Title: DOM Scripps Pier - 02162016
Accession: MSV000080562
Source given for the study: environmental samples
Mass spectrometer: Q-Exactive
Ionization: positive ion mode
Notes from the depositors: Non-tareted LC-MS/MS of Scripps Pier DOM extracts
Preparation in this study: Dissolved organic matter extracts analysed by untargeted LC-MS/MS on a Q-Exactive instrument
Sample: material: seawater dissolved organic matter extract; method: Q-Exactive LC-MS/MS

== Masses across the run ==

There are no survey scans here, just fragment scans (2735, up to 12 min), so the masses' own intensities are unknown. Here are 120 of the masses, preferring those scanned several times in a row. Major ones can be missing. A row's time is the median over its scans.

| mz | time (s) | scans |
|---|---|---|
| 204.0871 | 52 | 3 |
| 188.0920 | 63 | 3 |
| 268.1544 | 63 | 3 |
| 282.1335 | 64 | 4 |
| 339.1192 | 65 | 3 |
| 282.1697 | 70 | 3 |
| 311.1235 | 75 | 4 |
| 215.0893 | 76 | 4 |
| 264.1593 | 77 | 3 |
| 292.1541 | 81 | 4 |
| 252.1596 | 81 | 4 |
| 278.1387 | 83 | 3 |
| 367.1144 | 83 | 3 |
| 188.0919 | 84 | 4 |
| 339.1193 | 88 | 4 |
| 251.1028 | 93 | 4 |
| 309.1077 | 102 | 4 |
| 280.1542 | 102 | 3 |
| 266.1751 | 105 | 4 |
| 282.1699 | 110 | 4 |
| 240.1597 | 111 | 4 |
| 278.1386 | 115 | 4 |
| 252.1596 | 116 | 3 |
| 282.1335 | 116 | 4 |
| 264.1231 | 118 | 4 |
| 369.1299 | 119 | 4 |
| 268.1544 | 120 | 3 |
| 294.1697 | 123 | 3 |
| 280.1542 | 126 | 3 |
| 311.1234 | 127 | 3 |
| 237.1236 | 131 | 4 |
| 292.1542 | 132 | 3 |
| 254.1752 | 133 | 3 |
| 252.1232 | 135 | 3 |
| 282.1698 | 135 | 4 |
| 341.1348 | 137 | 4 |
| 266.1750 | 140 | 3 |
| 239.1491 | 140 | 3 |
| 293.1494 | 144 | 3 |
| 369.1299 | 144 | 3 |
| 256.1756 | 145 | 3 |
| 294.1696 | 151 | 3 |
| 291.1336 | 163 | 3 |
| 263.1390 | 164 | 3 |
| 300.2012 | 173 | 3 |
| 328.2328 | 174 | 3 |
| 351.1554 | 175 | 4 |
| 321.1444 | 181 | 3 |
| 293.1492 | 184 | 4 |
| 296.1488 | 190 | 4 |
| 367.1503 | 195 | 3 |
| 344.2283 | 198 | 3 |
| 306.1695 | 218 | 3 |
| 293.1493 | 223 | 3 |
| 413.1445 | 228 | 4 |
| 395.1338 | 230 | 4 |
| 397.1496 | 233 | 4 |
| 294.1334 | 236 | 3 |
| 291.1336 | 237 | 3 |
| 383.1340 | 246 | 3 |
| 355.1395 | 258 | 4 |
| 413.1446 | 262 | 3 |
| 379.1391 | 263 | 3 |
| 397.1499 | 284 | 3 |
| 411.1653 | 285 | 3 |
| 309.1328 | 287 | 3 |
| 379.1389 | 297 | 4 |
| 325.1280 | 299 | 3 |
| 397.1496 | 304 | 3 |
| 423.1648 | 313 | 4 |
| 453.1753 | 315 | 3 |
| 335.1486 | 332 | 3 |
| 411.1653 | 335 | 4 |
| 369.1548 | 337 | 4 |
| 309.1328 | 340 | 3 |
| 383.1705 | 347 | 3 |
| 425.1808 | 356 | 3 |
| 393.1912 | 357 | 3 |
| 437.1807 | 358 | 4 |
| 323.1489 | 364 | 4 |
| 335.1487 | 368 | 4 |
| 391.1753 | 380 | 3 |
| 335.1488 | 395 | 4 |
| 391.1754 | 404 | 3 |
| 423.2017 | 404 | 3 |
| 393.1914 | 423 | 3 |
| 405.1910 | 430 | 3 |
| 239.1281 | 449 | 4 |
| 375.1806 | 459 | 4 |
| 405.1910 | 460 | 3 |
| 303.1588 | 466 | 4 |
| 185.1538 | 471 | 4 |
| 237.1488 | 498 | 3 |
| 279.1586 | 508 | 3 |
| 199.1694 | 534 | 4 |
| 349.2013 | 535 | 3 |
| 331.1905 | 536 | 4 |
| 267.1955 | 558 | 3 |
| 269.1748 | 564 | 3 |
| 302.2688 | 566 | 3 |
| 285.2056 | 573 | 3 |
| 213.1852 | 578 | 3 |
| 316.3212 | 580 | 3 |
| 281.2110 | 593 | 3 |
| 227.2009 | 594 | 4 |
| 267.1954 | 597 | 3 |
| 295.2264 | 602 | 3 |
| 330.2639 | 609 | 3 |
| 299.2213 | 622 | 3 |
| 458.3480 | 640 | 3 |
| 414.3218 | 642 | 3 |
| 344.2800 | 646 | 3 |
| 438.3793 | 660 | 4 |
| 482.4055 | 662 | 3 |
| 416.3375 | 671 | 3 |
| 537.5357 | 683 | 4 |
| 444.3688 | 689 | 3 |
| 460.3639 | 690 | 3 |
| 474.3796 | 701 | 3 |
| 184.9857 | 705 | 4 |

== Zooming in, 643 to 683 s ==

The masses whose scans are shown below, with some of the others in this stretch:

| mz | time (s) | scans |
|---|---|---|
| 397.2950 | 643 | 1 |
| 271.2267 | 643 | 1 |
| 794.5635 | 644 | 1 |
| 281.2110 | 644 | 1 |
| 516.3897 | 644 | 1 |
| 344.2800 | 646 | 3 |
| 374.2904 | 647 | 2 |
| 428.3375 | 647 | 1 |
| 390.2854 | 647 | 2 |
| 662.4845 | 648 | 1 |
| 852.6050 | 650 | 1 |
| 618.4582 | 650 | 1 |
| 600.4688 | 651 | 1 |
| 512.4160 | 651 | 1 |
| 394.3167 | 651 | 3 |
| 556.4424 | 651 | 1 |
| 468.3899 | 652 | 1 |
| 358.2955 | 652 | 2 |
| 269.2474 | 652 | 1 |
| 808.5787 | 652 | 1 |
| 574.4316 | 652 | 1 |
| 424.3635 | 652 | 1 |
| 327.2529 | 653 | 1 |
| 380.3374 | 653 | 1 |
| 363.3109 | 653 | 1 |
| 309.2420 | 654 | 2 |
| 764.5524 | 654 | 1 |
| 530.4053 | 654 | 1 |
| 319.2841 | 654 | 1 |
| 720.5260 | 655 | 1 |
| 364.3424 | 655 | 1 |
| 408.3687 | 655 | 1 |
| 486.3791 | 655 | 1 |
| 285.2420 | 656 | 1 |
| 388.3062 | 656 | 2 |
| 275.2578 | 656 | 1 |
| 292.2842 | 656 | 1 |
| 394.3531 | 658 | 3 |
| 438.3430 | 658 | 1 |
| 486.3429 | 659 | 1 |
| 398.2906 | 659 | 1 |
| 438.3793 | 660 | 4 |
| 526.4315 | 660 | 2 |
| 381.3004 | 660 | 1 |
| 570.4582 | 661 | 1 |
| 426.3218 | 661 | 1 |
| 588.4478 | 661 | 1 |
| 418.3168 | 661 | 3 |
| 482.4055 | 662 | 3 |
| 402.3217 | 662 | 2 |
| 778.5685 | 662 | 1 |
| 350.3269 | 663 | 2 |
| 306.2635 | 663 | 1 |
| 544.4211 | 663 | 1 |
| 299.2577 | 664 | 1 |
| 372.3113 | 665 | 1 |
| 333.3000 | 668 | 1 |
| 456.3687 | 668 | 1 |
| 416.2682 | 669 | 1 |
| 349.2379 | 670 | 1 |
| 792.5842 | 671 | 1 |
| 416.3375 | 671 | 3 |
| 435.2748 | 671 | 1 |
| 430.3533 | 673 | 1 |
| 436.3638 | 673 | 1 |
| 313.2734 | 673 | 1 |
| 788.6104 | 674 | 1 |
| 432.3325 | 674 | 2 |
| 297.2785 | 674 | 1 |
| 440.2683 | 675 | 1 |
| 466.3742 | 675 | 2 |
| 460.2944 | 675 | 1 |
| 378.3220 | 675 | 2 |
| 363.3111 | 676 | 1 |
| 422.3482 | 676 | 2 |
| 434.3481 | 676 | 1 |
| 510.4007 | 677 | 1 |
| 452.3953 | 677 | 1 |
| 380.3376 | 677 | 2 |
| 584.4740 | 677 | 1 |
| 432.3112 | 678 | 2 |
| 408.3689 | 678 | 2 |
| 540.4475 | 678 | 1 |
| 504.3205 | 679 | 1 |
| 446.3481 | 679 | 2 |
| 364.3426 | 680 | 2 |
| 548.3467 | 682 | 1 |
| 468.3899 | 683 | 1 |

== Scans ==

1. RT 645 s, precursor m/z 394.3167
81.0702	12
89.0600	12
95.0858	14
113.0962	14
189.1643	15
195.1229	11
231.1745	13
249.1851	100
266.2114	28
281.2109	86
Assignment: Likely formula C20H40O6 ([M+NH4]+, ion C20H44NO6+). This scan alone may not settle the call.
Fragment ions: 81.0702 C6H9+; 89.0600 C4H9O2+; 95.0858 C7H11+; 113.0962 C7H13O+; 189.1643 C14H21+; 195.1229 C8H19O5+ loss of C12H25NO; 281.2109 C17H29O3+
Structure candidates for C20H40O6 [M+NH4]+, most likely first: 30% 2-[2-[2-(2-dodecoxyethoxy)ethoxy]ethoxy]acetic acid, CCCCCCCCCCCCOCCOCCOCCOCC(=O)O; 70% something else

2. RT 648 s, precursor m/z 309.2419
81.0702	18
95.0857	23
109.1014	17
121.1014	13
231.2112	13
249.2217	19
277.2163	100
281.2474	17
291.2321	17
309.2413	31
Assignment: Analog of Methyl jasmonate (CCC=CCC1C(=O)CCC1CC(=O)OC); mass difference +84.0939, +C6H12. That gives C19H32O3 ([M+H]+). The formula is firmer than the structure.
Fragment ions: 81.0702 C6H9+; 95.0857 C7H11+; 109.1014 C8H13+; 121.1014 C9H13+ loss of C10H20O3; 231.2112 C17H27+ loss of C2H6O3; 249.2217 C17H29O+ loss of C2H4O2; 277.2163 C18H29O2+ loss of CH4O; 291.2321 C19H31O2+ loss of H2O; 309.2413 precursor

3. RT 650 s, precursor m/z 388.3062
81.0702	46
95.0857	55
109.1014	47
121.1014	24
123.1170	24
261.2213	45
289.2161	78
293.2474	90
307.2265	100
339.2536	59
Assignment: Likely formula C21H38O5 ([M+NH4]+, ion C21H42NO5+).
Fragment ions: 81.0702 C6H9+; 95.0857 C7H11+; 109.1014 C8H13+; 121.1014 C9H13+; 123.1170 C9H15+; 261.2213 C18H29O+; 289.2161 C19H29O2+; 293.2474 C19H33O2+; 307.2265 C19H31O3+; 339.2536 C20H35O4+

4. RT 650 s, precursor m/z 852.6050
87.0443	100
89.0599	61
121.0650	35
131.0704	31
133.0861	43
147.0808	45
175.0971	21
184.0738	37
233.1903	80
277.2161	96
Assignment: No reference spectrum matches. No confident formula. Low-mass fragments fit 133.0861 C6H13O3+, 131.0704 C6H11O3+, 121.0650 C8H9O+, 89.0599 C4H9O2+, 87.0443 C4H7O2+. Possible markers: 133.0861 (polyethylene glycol unit), 89.0599 (polyethylene glycol unit).

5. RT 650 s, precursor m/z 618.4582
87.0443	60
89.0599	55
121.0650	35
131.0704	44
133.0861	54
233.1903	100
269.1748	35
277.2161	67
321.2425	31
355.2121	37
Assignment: Likely formula C33H60O9 ([M+NH4]+, ion C33H64NO9+).
Fragment ions: 87.0443 C4H7O2+; 121.0650 C8H9O+; 131.0704 C6H11O3+; 233.1903 C16H25O+; 269.1748 C15H25O4+; 277.2161 C18H29O2+; 321.2425 C20H33O3+

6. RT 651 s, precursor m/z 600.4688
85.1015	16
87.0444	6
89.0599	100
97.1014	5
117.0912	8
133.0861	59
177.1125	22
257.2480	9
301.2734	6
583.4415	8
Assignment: Likely formula C30H62O10 ([M+NH4]+, ion C30H66NO10+).
Fragment ions: 85.1015 C6H13+; 87.0444 C4H7O2+; 89.0599 C4H9O2+; 97.1014 C7H13+; 117.0912 C6H13O2+; 133.0861 C6H13O3+; 177.1125 C8H17O4+; 257.2480 C16H33O2+; 301.2734 C18H37O3+; 583.4415 C30H63O10+ loss of NH3
Structure candidates for C30H62O10 [M+NH4]+, most likely first: 51% CCCCCCCCCCOCC(C)OCC(C)OCCOCCOCCOCCOCCOCCOCCO; 3% Polidocanol, CCCCCCCCCCCCOCCOCCOCCOCCOCCOCCOCCOCCOCCO; 46% something else

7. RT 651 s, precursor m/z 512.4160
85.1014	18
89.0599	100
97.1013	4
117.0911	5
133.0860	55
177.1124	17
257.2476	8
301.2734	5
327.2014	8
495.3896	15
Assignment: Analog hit: Polidocanol | CCCCCCCCCCCCOCCOCCOCCOCCOCCOCCOCCOCCOCCO | [M+NH4]+ | delta -88.0524 | -C4H8O2. Likely C26H54O8, observed as [M+NH4]+. The formula is firmer than the structure.
Fragment ions: 85.1014 C6H13+; 89.0599 C4H9O2+; 97.1013 C7H13+; 117.0911 C6H13O2+; 133.0860 C6H13O3+; 177.1124 C8H17O4+; 257.2476 C16H33O2+; 327.2014 C14H31O8+ loss of C12H27N; 495.3896 C26H55O8+ loss of NH3

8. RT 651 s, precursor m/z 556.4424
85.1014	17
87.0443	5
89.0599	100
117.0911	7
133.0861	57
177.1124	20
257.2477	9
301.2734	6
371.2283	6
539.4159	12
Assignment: Tentatively Octaethylene glycol monododecyl ether, CCCCCCCCCCCCOCCOCCOCCOCCOCCOCCOCCOCCO or a related isomer (C28H58O9, [M+NH4]+).
Fragment ions: 85.1014 C6H13+; 87.0443 C4H7O2+; 89.0599 C4H9O2+; 117.0911 C6H13O2+; 133.0861 C6H13O3+; 177.1124 C8H17O4+; 257.2477 C16H33O2+; 301.2734 C18H37O3+; 371.2283 C16H35O9+ loss of C12H27N; 539.4159 C28H59O9+ loss of NH3

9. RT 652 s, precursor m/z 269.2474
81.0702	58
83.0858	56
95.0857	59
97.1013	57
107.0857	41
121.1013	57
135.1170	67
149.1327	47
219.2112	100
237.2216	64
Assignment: The ion is C17H33O2+.
Fragment ions: 81.0702 C6H9+ loss of C11H24O2; 83.0858 C6H11+ loss of C11H22O2; 95.0857 C7H11+ loss of C10H22O2; 97.1013 C7H13+ loss of C10H20O2; 107.0857 C8H11+; 121.1013 C9H13+; 135.1170 C10H15+; 219.2112 C16H27+; 237.2216 C16H29O+ loss of CH4O

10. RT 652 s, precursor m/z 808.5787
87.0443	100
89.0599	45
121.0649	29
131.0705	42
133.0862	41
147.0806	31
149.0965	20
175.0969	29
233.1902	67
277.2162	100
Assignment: Likely formula C42H78O13 ([M+NH4]+, ion C42H82NO13+).
Fragment ions: 87.0443 C4H7O2+; 89.0599 C4H9O2+; 121.0649 C8H9O+; 131.0705 C6H11O3+; 133.0862 C6H13O3+; 147.0806 C10H11O+; 149.0965 C10H13O+; 175.0969 C8H15O4+; 233.1902 C16H25O+; 277.2162 C18H29O2+
Structure candidates for C42H78O13 [M+NH4]+, most likely first: 7% CCCCCCCCc1ccc(OCCOCCOCCOCCOCCOCCOCCOCCOCCOCCOCCOCCOCCCC)cc1; 3% CC(C)CCCCC(CC(C)C)c1ccc(OCCOCCOCCOCCOCCOCCOCCOCCOCCOCCOCCOCCO)cc1; 90% something else

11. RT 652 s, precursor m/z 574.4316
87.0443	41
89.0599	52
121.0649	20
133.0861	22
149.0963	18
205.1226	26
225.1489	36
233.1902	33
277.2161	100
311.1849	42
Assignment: Likely formula C31H56O8 ([M+NH4]+, ion C31H60NO8+).
Fragment ions: 87.0443 C4H7O2+; 121.0649 C8H9O+; 149.0963 C10H13O+; 205.1226 C13H17O2+; 225.1489 C13H21O3+; 233.1902 C16H25O+; 277.2161 C18H29O2+; 311.1849 C17H27O5+

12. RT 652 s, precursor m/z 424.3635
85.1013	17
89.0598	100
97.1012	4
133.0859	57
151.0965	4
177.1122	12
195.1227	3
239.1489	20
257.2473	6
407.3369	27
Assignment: Likely Laureth-5, CCCCCCCCCCCCOCCOCCOCCOCCOCCO or a close isomer (C22H46O6, [M+NH4]+).
Fragment ions: 85.1013 C6H13+; 97.1012 C7H13+; 151.0965 C6H15O4+; 239.1489 C10H23O6+ loss of C12H27N; 407.3369 C22H47O6+ loss of NH3

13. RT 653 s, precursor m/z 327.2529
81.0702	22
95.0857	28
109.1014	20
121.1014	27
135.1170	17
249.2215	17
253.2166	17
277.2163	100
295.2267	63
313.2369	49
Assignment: The ion is C19H35O4+.
Fragment ions: 81.0702 C6H9+; 95.0857 C7H11+; 109.1014 C8H13+; 121.1014 C9H13+; 135.1170 C10H15+ loss of C9H20O4; 249.2215 C17H29O+ loss of C2H6O3; 253.2166 C16H29O2+ loss of C3H6O2; 277.2163 C18H29O2+; 295.2267 C18H31O3+ loss of CH4O; 313.2369 C18H33O4+ loss of CH2

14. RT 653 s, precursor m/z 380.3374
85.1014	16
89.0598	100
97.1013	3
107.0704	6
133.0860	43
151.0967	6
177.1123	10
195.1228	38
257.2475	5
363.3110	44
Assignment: Likely 3,6,9,12-Tetraoxatetracosan-1-ol, CCCCCCCCCCCCOCCOCCOCCOCCO or a close isomer (C20H42O5, [M+NH4]+). Likely class: Organooxygen compounds.
Fragment ions: 85.1014 C6H13+; 107.0704 C4H11O3+; 151.0967 C6H15O4+; 195.1228 C8H19O5+ loss of C12H27N; 363.3110 C20H43O5+ loss of NH3

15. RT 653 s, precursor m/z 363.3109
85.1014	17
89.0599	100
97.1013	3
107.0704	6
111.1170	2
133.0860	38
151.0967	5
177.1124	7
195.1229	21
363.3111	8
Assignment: Appears at about the same time as scan 14, and the two masses fit one molecule, C20H42O5, as [M+NH4]+ there and [M+H]+ here. So this ion is probably C20H43O5+.
Fragment ions: 85.1014 C6H13+; 107.0704 C4H11O3+; 151.0967 C6H15O4+; 195.1229 C8H19O5+ loss of C12H24; 363.3111 precursor

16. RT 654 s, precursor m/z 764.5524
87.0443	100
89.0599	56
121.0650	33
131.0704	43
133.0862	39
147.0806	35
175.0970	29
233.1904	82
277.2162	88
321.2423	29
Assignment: Likely formula C40H74O12 ([M+NH4]+, ion C40H78NO12+).
Fragment ions: 87.0443 C4H7O2+; 89.0599 C4H9O2+; 121.0650 C8H9O+; 131.0704 C6H11O3+; 133.0862 C6H13O3+; 147.0806 C10H11O+; 175.0970 C8H15O4+; 233.1904 C16H25O+; 277.2162 C18H29O2+; 321.2423 C20H33O3+

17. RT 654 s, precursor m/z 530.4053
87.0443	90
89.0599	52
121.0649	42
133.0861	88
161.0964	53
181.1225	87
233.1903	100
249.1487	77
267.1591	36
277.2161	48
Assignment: The ion is C29H56NO7+.
Fragment ions: 87.0443 C4H7O2+; 121.0649 C8H9O+; 161.0964 C11H13O+; 181.1225 C11H17O2+; 233.1903 C16H25O+; 249.1487 C15H21O3+; 267.1591 C15H23O4+; 277.2161 C18H29O2+

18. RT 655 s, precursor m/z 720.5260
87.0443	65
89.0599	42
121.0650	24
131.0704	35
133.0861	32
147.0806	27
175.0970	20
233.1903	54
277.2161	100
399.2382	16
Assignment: Likely formula C38H70O11 ([M+NH4]+, ion C38H74NO11+).
Fragment ions: 87.0443 C4H7O2+; 121.0650 C8H9O+; 131.0704 C6H11O3+; 147.0806 C10H11O+; 175.0970 C8H15O4+; 233.1903 C16H25O+; 277.2161 C18H29O2+

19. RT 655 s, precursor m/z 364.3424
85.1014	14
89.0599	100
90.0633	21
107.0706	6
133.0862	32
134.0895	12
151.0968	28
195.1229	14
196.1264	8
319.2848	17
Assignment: Tentatively 2-[2-(2-tetradecoxyethoxy)ethoxy]ethanol, CCCCCCCCCCCCCCOCCOCCOCCO or a related isomer (C20H42O4, [M+NH4]+).
Fragment ions: 85.1014 C6H13+; 107.0706 C4H11O3+; 151.0968 C6H15O4+; 319.2848 C18H39O4+ loss of C2H7N

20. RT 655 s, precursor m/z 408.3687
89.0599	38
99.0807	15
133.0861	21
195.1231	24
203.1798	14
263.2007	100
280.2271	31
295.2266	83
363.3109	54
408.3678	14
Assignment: Ion formula probably C22H50NO5+. This scan alone may not settle the call.

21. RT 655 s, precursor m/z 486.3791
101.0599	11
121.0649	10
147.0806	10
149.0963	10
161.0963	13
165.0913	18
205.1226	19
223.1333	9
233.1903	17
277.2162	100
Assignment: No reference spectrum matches. No confident formula. Low-mass fragments fit 149.0963 C10H13O+, 121.0649 C8H9O+, 101.0599 C5H9O2+.

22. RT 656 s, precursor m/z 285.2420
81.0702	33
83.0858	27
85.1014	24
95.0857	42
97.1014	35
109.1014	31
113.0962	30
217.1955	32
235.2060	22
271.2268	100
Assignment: Likely formula C17H32O3 ([M+H]+, ion C17H33O3+).
Fragment ions: 81.0702 C6H9+; 83.0858 C6H11+; 85.1014 C6H13+; 95.0857 C7H11+ loss of C10H22O3; 97.1014 C7H13+ loss of C10H20O3; 109.1014 C8H13+ loss of C9H20O3; 113.0962 C7H13O+ loss of C10H20O2; 217.1955 C16H25+; 235.2060 C16H27O+; 271.2268 C16H31O3+ loss of CH2
Structure candidates for C17H32O3 [M+H]+, most likely first: 10% methyl 12-oxohexadecanoate, CCCCC(=O)CCCCCCCCCCC(=O)OC; 3% methyl 11-oxohexadecanoate, CCCCCC(=O)CCCCCCCCCC(=O)OC; 87% something else

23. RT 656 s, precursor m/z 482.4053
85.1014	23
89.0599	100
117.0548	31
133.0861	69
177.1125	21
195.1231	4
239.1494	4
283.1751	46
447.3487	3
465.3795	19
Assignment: Likely formula C25H52O7 ([M+NH4]+, ion C25H56NO7+).
Fragment ions: 85.1014 C6H13+; 117.0548 C5H9O3+; 195.1231 C8H19O5+; 239.1494 C10H23O6+; 283.1751 C12H27O7+ loss of C13H29N; 465.3795 C25H53O7+ loss of NH3

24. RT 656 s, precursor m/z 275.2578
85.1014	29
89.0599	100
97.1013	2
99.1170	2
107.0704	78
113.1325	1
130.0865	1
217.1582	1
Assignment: Likely 2-(2-dodecoxyethoxy)ethanol, CCCCCCCCCCCCOCCOCCO or a close isomer (C16H34O3, [M+H]+). Likely class: Organooxygen compounds.
Fragment ions: 85.1014 C6H13+ loss of C10H22O3; 107.0704 C4H11O3+ loss of C12H24

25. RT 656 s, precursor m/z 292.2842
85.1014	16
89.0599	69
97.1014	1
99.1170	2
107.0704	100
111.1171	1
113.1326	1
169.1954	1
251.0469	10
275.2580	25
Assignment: Comes out with scan 24, and the two masses fit one molecule, C16H34O3, as [M+H]+ there and [M+NH4]+ here. Tentatively 2-(2-dodecoxyethoxy)ethanol, CCCCCCCCCCCCOCCOCCO or a related isomer (C16H34O3, [M+NH4]+). Likely class: Organooxygen compounds.
Fragment ions: 85.1014 C6H13+; 107.0704 C4H11O3+ loss of C12H27N; 275.2580 C16H35O3+ loss of NH3

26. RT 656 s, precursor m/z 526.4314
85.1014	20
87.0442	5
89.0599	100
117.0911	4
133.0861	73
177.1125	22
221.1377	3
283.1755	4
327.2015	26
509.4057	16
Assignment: Likely formula C27H56O8 ([M+NH4]+, ion C27H60NO8+).
Fragment ions: 85.1014 C6H13+; 87.0442 C4H7O2+; 327.2015 C14H31O8+ loss of C13H29N; 509.4057 C27H57O8+ loss of NH3
Structure candidates for C27H56O8 [M+NH4]+, most likely first: 19% CCCCCCCCCCCCCOCCOCCOCCOCCOCCOCCOCCO; 10% CCCCCCCCCCCC(C)OCCOCCOCCOCCOCCOCCOCCO (in silico); 71% something else

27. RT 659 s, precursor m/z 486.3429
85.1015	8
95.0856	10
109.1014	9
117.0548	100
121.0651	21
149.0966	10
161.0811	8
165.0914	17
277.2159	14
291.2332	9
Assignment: Tentatively CCCCCCCCCc1ccc(OCCOCCOCCOCCOCC(=O)OC)cc1 or a related isomer (C26H44O7, [M+NH4]+).
Fragment ions: 85.1015 C6H13+; 95.0856 C7H11+; 109.1014 C8H13+; 117.0548 C5H9O3+; 121.0651 C8H9O+; 149.0966 C10H13O+; 161.0811 C7H13O4+; 165.0914 C10H13O2+; 277.2159 C18H29O2+; 291.2332 C19H31O2+ loss of C7H17NO5

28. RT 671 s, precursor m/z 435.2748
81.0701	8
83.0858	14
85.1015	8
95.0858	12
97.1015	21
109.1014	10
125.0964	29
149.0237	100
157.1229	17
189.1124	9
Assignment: Likely formula C25H38O6 ([M+H]+, ion C25H39O6+).
Fragment ions: 81.0701 C6H9+; 83.0858 C6H11+; 85.1015 C6H13+; 95.0858 C7H11+; 97.1015 C7H13+; 109.1014 C8H13+; 125.0964 C8H13O+; 149.0237 C8H5O3+; 157.1229 C9H17O2+; 189.1124 C9H17O4+

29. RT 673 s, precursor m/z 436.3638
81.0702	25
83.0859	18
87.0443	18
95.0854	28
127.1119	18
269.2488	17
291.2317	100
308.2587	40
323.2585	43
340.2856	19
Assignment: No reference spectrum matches. Ranked ion formulas (unconfirmed): C23H50NO6+, score 0.18. Low-mass fragments fit 127.1119 C8H15O+, 95.0854 C7H11+, 87.0443 C4H7O2+, 83.0859 C6H11+, 81.0702 C6H9+.

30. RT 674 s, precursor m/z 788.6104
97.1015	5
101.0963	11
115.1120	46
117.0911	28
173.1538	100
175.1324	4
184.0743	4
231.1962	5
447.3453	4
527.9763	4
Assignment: Likely formula C40H82O13 ([M+NH4]+, ion C40H86NO13+).
Fragment ions: 97.1015 C7H13+; 101.0963 C6H13O+; 115.1120 C7H15O+; 117.0911 C6H13O2+; 173.1538 C10H21O2+; 231.1962 C13H27O3+
Structure candidates for C40H82O13 [M+NH4]+, most likely first: 49% CCCCOCC(C)OCC(C)OCC(C)OCC(C)OCC(C)OCC(C)OCC(C)OCC(C)OCC(C)OCC(C)OCC(C)OCC(C)O; 15% CCCCOC(C)COC(C)COC(C)COC(C)COC(C)COC(C)COC(C)COC(C)COC(C)COC(C)COC(C)COC(C)CO; 36% something else

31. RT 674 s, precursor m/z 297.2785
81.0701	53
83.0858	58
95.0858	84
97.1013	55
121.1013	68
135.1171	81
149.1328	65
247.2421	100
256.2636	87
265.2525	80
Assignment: Likely formula C19H36O2 ([M+H]+, ion C19H37O2+).
Fragment ions: 81.0701 C6H9+; 83.0858 C6H11+; 95.0858 C7H11+; 97.1013 C7H13+; 121.1013 C9H13+; 135.1171 C10H15+; 149.1328 C11H17+; 247.2421 C18H31+; 265.2525 C18H33O+ loss of CH4O

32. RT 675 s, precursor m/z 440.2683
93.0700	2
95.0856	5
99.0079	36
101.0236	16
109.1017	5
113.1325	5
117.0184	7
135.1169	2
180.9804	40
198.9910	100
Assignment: [M+NH4]+ of C20H38O7S; best candidate, uncertain: Docusate, CCCCC(CC)COC(=O)CC(C(=O)OCC(CC)CCCC)S(=O)(=O)O.
Fragment ions: 95.0856 C7H11+; 99.0079 C4H3O3+; 101.0236 C4H5O3+; 109.1017 C8H13+; 113.1325 C8H17+; 117.0184 C4H5O4+; 180.9804 C4H5O6S+; 198.9910 C4H7O7S+
Structure candidates for C20H38O7S [M+NH4]+, most likely first: 65% Docusate, CCCCC(CC)COC(=O)CC(C(=O)OCC(CC)CCCC)S(=O)(=O)O; 4% 1,4-di(octan-3-yloxy)-1,4-dioxobutane-2-sulfonic acid, CCCCCC(CC)OC(=O)CC(C(=O)OC(CC)CCCCC)S(=O)(=O)O; 3% 1,4-dioctoxy-1,4-dioxobutane-2-sulfonic acid, CCCCCCCCOC(=O)CC(C(=O)OCCCCCCCC)S(=O)(=O)O; 28% something else

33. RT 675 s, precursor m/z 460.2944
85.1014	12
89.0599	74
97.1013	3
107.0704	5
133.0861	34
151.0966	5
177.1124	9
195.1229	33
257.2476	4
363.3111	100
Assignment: Likely CCCCCCCCCCCCOCCOCCOCCOCCOS(=O)(=O)O or a close isomer (C20H42O8S, [M+NH4]+).
Fragment ions: 85.1014 C6H13+; 89.0599 C4H9O2+; 107.0704 C4H11O3+; 133.0861 C6H13O3+; 151.0966 C6H15O4+; 177.1124 C8H17O4+; 195.1229 C8H19O5+; 257.2476 C16H33O2+; 363.3111 C20H43O5+ loss of H3NO3S

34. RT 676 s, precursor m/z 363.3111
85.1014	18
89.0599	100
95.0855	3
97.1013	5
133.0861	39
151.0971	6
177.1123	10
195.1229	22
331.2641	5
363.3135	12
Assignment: Tentatively 3,6,9,12-Tetraoxatetracosan-1-ol, CCCCCCCCCCCCOCCOCCOCCOCCO or a related isomer (C20H42O5, [M+H]+).
Fragment ions: 85.1014 C6H13+; 97.1013 C7H13+; 151.0971 C6H15O4+; 195.1229 C8H19O5+ loss of C12H24; 363.3135 precursor
Structure candidates for C20H42O5 [M+H]+, most likely first: 30% 3,6,9,12-Tetraoxatetracosan-1-ol, CCCCCCCCCCCCOCCOCCOCCOCCO; 3% 2-[2-[2-[2-(3-methylundecoxy)ethoxy]ethoxy]ethoxy]ethanol, CCCCCCCCC(C)CCOCCOCCOCCOCCO; 67% something else

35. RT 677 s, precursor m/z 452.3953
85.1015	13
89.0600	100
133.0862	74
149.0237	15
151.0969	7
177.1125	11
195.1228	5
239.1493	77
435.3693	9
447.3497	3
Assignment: Likely CCCCCCCCCCCCCCOCCOCCOCCOCCOCCO or a close isomer (C24H50O6, [M+NH4]+).
Fragment ions: 85.1015 C6H13+; 151.0969 C6H15O4+; 195.1228 C8H19O5+; 239.1493 C10H23O6+; 435.3693 C24H51O6+ loss of NH3

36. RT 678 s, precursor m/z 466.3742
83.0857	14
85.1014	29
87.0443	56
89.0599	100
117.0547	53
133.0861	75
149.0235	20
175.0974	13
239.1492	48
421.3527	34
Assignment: Tentatively CCCCCCCCCCCCCOCCOCCOCCOCCOCC(=O)OC or a related isomer (C24H48O7, [M+NH4]+).
Fragment ions: 83.0857 C6H11+; 85.1014 C6H13+; 87.0443 C4H7O2+; 117.0547 C5H9O3+; 175.0974 C8H15O4+; 239.1492 C10H23O6+; 421.3527 C23H49O6+ loss of CH3NO
Structure candidates for C24H48O7 [M+NH4]+, most likely first: 29% CCCCCCCCCCCCCOCCOCCOCCOCCOCC(=O)OC; 71% something else

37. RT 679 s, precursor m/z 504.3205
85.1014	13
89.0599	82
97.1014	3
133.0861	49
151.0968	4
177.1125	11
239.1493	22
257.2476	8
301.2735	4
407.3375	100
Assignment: Likely C12-alkyl-5-ethoxy-sulfate, CCCCCCCCCCCCOCCOCCOCCOCCOCCOS(=O)(=O)O or a close isomer (C22H46O9S, [M+NH4]+). Likely class: Organic sulfuric acids and derivatives.
Fragment ions: 85.1014 C6H13+; 89.0599 C4H9O2+; 133.0861 C6H13O3+; 177.1125 C8H17O4+; 239.1493 C10H23O6+; 257.2476 C16H33O2+; 407.3375 C22H47O6+ loss of H3NO3S

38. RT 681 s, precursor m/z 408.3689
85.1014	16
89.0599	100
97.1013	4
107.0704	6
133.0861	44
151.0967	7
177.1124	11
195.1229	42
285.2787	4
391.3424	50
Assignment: Tentatively 2-[2-[2-(2-tetradecoxyethoxy)ethoxy]ethoxy]ethanol, CCCCCCCCCCCCCCOCCOCCOCCOCCO or a related isomer (C22H46O5, [M+NH4]+).
Fragment ions: 85.1014 C6H13+; 107.0704 C4H11O3+; 151.0967 C6H15O4+; 195.1229 C8H19O5+; 391.3424 C22H47O5+ loss of NH3

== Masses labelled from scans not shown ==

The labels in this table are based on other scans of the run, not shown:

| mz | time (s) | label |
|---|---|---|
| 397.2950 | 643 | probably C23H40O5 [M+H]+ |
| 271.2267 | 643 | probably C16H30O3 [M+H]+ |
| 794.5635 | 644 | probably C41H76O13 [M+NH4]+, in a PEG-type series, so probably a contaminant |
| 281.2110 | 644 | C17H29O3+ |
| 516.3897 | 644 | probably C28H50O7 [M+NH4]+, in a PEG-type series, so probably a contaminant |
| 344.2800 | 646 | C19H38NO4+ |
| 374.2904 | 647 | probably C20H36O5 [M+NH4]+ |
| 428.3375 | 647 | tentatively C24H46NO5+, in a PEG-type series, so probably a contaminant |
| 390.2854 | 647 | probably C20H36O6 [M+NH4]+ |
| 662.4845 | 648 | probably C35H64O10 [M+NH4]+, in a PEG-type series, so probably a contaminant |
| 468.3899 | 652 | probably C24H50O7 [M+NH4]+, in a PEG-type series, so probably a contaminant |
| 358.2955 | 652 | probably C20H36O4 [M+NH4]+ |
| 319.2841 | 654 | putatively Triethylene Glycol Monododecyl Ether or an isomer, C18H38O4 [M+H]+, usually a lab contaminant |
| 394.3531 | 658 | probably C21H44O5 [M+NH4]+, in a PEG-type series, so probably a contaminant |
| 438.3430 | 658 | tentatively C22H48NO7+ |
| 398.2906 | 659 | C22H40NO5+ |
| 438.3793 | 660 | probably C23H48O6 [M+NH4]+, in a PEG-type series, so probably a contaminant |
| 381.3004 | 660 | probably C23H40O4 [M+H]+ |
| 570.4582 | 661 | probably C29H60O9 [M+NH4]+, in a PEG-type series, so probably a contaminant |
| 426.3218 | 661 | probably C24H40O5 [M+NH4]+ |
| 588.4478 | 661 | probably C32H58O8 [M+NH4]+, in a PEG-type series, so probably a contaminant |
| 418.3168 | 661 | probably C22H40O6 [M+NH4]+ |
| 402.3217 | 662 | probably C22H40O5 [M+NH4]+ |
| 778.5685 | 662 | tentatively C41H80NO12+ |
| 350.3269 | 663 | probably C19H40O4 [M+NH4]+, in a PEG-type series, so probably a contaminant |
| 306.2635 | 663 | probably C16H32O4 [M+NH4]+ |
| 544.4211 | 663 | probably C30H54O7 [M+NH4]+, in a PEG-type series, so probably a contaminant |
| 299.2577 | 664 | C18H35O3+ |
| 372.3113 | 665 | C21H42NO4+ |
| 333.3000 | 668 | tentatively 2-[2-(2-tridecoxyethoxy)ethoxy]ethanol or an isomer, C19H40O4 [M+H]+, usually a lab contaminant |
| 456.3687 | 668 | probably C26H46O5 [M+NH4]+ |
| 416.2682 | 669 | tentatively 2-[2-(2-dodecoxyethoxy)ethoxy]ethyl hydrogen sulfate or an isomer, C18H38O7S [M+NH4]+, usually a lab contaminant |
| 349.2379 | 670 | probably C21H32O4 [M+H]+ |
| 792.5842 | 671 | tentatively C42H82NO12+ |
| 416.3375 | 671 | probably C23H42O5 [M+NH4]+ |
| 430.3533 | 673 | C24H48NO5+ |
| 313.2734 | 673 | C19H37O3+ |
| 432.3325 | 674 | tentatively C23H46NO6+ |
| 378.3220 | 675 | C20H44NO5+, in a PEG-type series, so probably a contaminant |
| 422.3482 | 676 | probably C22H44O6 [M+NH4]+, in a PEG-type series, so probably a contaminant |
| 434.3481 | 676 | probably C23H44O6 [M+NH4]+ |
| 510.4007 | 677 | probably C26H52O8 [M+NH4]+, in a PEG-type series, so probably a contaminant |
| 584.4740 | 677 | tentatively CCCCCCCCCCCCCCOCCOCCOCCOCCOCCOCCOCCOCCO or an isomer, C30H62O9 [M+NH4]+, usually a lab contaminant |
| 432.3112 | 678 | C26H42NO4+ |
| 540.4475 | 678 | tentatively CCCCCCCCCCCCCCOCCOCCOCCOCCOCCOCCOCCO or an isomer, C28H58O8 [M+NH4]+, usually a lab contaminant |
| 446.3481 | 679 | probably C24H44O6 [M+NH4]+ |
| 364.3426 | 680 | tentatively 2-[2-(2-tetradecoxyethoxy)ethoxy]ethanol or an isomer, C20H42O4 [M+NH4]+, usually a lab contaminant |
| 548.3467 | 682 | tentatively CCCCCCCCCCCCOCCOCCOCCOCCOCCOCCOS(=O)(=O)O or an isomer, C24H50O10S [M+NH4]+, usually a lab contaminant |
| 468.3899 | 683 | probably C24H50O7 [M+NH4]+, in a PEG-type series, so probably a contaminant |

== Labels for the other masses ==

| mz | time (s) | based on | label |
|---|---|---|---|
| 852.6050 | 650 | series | probably an ethoxylated polymer, in a series 44.026 Da apart in neutral mass |
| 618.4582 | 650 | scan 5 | probably C33H60O9 [M+NH4]+, in a PEG-type series, so probably a contaminant |
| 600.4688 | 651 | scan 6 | probably C30H62O10 [M+NH4]+, in a PEG-type series, so probably a contaminant |
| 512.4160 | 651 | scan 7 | probably C26H54O8 [M+NH4]+, in a PEG-type series, so probably a contaminant |
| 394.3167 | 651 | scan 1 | probably C20H40O6 [M+NH4]+ |
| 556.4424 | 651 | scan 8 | tentatively Octaethylene glycol monododecyl ether or an isomer, C28H58O9 [M+NH4]+, usually a lab contaminant |
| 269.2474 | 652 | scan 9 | C17H33O2+ |
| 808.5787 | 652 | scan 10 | probably C42H78O13 [M+NH4]+, in a PEG-type series, so probably a contaminant |
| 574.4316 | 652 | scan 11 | probably C31H56O8 [M+NH4]+, in a PEG-type series, so probably a contaminant |
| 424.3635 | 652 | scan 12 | likely Laureth-5 or an isomer, C22H46O6 [M+NH4]+, usually a lab contaminant |
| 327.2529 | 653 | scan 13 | C19H35O4+ |
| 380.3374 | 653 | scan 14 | likely 3,6,9,12-Tetraoxatetracosan-1-ol or an isomer, C20H42O5 [M+NH4]+, usually a lab contaminant |
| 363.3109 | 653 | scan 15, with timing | probably [M+H]+ of the molecule that gives 380.3374 (likely 3,6,9,12-Tetraoxatetracosan-1-ol or an isomer), usually a lab contaminant |
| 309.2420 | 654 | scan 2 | probably C19H32O3 [M+H]+ |
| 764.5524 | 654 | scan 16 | probably C40H74O12 [M+NH4]+, in a PEG-type series, so probably a contaminant |
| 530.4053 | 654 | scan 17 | C29H56NO7+, in a PEG-type series, so probably a contaminant |
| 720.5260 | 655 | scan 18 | probably C38H70O11 [M+NH4]+, in a PEG-type series, so probably a contaminant |
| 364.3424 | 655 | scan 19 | tentatively 2-[2-(2-tetradecoxyethoxy)ethoxy]ethanol or an isomer, C20H42O4 [M+NH4]+, usually a lab contaminant |
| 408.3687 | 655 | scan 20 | tentatively C22H50NO5+, in a PEG-type series, so probably a contaminant |
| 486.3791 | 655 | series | probably an ethoxylated polymer, in a series 44.026 Da apart in neutral mass |
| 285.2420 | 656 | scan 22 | probably C17H32O3 [M+H]+ |
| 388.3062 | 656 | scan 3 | probably C21H38O5 [M+NH4]+ |
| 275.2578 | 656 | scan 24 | likely 2-(2-dodecoxyethoxy)ethanol or an isomer, C16H34O3 [M+H]+, usually a lab contaminant |
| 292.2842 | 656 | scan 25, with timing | probably [M+NH4]+ of the molecule that gives 275.2578 (likely 2-(2-dodecoxyethoxy)ethanol or an isomer), usually a lab contaminant |
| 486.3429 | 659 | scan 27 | tentatively CCCCCCCCCc1ccc(OCCOCCOCCOCCOCC(=O)OC)cc1 or an isomer, C26H44O7 [M+NH4]+, usually a lab contaminant |
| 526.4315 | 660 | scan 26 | probably C27H56O8 [M+NH4]+, in a PEG-type series, so probably a contaminant |
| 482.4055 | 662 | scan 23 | probably C25H52O7 [M+NH4]+, in a PEG-type series, so probably a contaminant |
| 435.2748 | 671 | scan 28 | probably C25H38O6 [M+H]+ |
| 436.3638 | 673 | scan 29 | unlabelled |
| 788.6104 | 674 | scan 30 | probably C40H82O13 [M+NH4]+ |
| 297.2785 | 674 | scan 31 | probably C19H36O2 [M+H]+ |
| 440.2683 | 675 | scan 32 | tentatively Docusate, C20H38O7S [M+NH4]+, usually a lab contaminant |
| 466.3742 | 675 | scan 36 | tentatively CCCCCCCCCCCCCOCCOCCOCCOCCOCC(=O)OC or an isomer, C24H48O7 [M+NH4]+, usually a lab contaminant |
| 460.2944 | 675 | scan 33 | likely CCCCCCCCCCCCOCCOCCOCCOCCOS(=O)(=O)O or an isomer, C20H42O8S [M+NH4]+, usually a lab contaminant |
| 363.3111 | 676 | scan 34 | tentatively 3,6,9,12-Tetraoxatetracosan-1-ol or an isomer, C20H42O5 [M+H]+, usually a lab contaminant |
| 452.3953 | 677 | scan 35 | likely CCCCCCCCCCCCCCOCCOCCOCCOCCOCCO or an isomer, C24H50O6 [M+NH4]+, usually a lab contaminant |
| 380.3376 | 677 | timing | probably [M+NH4]+ of the molecule that gives 363.3111 (tentatively 3,6,9,12-Tetraoxatetracosan-1-ol or an isomer), usually a lab contaminant |
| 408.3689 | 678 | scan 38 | tentatively 2-[2-[2-(2-tetradecoxyethoxy)ethoxy]ethoxy]ethanol or an isomer, C22H46O5 [M+NH4]+, usually a lab contaminant |
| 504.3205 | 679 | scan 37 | likely C12-alkyl-5-ethoxy-sulfate or an isomer, C22H46O9S [M+NH4]+, usually a lab contaminant |

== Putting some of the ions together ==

- At 653 s, 2 masses probably come from one molecule, likely 3,6,9,12-Tetraoxatetracosan-1-ol or an isomer (C20H42O5), usually a lab contaminant: 380.3374 [M+NH4]+ and 363.3109 [M+H]+.
- At 656 s, 2 masses probably come from one molecule, likely 2-(2-dodecoxyethoxy)ethanol or an isomer (C16H34O3), usually a lab contaminant: 275.2578 [M+H]+ and 292.2842 [M+NH4]+.
- At 676 s, 2 masses probably come from one molecule, tentatively 3,6,9,12-Tetraoxatetracosan-1-ol or an isomer (C20H42O5), usually a lab contaminant: 363.3111 [M+H]+ and 380.3376 [M+NH4]+.